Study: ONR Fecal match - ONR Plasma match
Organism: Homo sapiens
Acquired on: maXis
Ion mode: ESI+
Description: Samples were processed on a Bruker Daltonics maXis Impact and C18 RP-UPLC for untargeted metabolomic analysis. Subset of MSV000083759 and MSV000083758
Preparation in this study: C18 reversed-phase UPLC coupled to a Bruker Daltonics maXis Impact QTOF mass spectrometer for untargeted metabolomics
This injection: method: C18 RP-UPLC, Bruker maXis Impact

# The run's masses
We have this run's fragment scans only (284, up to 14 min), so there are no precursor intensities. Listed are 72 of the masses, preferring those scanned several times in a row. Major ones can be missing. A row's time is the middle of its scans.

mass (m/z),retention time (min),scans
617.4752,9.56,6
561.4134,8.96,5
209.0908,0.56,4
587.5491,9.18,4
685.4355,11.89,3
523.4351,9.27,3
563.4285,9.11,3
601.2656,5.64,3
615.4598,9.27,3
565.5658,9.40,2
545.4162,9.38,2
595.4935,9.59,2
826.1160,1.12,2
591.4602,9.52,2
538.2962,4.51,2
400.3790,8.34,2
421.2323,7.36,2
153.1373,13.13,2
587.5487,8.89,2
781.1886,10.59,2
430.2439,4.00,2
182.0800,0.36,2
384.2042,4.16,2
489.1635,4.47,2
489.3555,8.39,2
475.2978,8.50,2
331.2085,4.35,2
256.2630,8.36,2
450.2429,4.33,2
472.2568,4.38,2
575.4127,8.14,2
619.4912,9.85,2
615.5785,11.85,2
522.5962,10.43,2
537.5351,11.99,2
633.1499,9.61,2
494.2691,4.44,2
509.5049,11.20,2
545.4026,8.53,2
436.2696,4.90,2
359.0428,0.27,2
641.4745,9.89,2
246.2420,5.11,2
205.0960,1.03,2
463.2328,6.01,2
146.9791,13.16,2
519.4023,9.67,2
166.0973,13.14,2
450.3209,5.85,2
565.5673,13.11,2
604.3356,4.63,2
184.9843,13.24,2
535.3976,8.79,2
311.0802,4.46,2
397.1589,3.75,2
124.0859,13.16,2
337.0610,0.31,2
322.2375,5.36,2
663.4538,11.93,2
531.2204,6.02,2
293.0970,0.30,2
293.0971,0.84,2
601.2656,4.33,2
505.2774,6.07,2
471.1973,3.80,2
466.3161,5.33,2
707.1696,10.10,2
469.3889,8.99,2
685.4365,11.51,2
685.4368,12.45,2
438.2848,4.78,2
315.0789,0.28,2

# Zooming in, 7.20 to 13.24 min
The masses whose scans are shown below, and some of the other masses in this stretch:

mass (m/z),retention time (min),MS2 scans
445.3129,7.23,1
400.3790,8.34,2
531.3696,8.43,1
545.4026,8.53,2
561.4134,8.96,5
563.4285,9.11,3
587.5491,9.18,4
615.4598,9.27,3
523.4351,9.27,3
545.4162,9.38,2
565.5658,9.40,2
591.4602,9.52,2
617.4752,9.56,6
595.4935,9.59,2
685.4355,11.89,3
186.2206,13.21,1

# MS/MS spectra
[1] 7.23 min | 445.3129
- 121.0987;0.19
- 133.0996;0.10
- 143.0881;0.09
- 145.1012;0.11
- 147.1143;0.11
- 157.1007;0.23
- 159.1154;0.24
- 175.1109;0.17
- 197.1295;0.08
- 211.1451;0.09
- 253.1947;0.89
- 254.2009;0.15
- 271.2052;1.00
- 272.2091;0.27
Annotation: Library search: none. Candidate ion formulas, none certain: C31H41O2+ 0.09.

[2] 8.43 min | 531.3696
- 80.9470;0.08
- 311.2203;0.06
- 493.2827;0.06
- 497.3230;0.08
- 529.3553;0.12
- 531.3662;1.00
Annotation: Ion formula probably C30H52NaO6+. A better scan would help confirm this.

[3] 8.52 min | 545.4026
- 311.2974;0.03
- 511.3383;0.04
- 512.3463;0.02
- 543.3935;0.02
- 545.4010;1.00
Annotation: Ion formula probably C30H57O8+.

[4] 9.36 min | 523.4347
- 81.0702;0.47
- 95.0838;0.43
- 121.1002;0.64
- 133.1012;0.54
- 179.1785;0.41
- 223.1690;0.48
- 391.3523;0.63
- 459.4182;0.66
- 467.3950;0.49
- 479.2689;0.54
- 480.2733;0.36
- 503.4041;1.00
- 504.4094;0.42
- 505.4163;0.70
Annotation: Ion formula probably C32H59O5+.
Peak formulas, by exact mass: 81.0702 = C6H9+; 95.0838 = C7H11+; 121.1002 = C9H13+; 133.1012 = C10H13+; 179.1785 = C13H23+; 223.1690 = C14H23O2+; 391.3523 = C26H47O2+; 459.4182 = C31H55O2+ (loss of CH2O2 + H2O); 505.4163 = C32H57O4+ (loss of H2O)

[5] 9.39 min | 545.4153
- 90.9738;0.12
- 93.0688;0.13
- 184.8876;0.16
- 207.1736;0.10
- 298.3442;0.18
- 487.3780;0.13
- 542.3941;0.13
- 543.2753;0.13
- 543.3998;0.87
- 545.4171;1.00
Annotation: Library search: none. Candidate ion formulas, none certain: C29H57N2O7+ 0.11.

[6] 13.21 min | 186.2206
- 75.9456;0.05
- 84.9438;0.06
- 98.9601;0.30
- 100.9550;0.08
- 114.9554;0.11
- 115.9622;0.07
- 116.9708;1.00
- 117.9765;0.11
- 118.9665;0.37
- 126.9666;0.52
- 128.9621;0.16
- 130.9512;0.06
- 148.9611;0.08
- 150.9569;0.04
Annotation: Ion formula probably C12H28N+. This spectrum alone may not be enough to confirm it. Some main peaks are unassigned, so the spectrum may be mixed.

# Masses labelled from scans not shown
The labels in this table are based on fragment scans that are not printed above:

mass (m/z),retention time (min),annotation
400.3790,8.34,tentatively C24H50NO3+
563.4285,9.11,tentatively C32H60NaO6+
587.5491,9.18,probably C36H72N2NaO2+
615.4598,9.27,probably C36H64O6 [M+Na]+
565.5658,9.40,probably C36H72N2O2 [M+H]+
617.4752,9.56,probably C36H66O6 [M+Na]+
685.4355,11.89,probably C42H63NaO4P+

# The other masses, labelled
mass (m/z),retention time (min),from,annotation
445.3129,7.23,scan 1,unlabelled
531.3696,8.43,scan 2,tentatively C30H52NaO6+
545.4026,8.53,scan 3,tentatively C30H57O8+
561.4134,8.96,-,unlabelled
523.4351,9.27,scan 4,tentatively C32H59O5+
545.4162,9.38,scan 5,unlabelled
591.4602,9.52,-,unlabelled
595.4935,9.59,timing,probably [M+H]+ of the molecule that gives 617.4752 (C36H66O6)
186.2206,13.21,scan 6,tentatively C12H28N+ (the spectrum may be mixed)

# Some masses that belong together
- At 9.56 min, 2 masses probably come from one molecule, C36H66O6: 617.4752 [M+Na]+ and 595.4935 [M+H]+.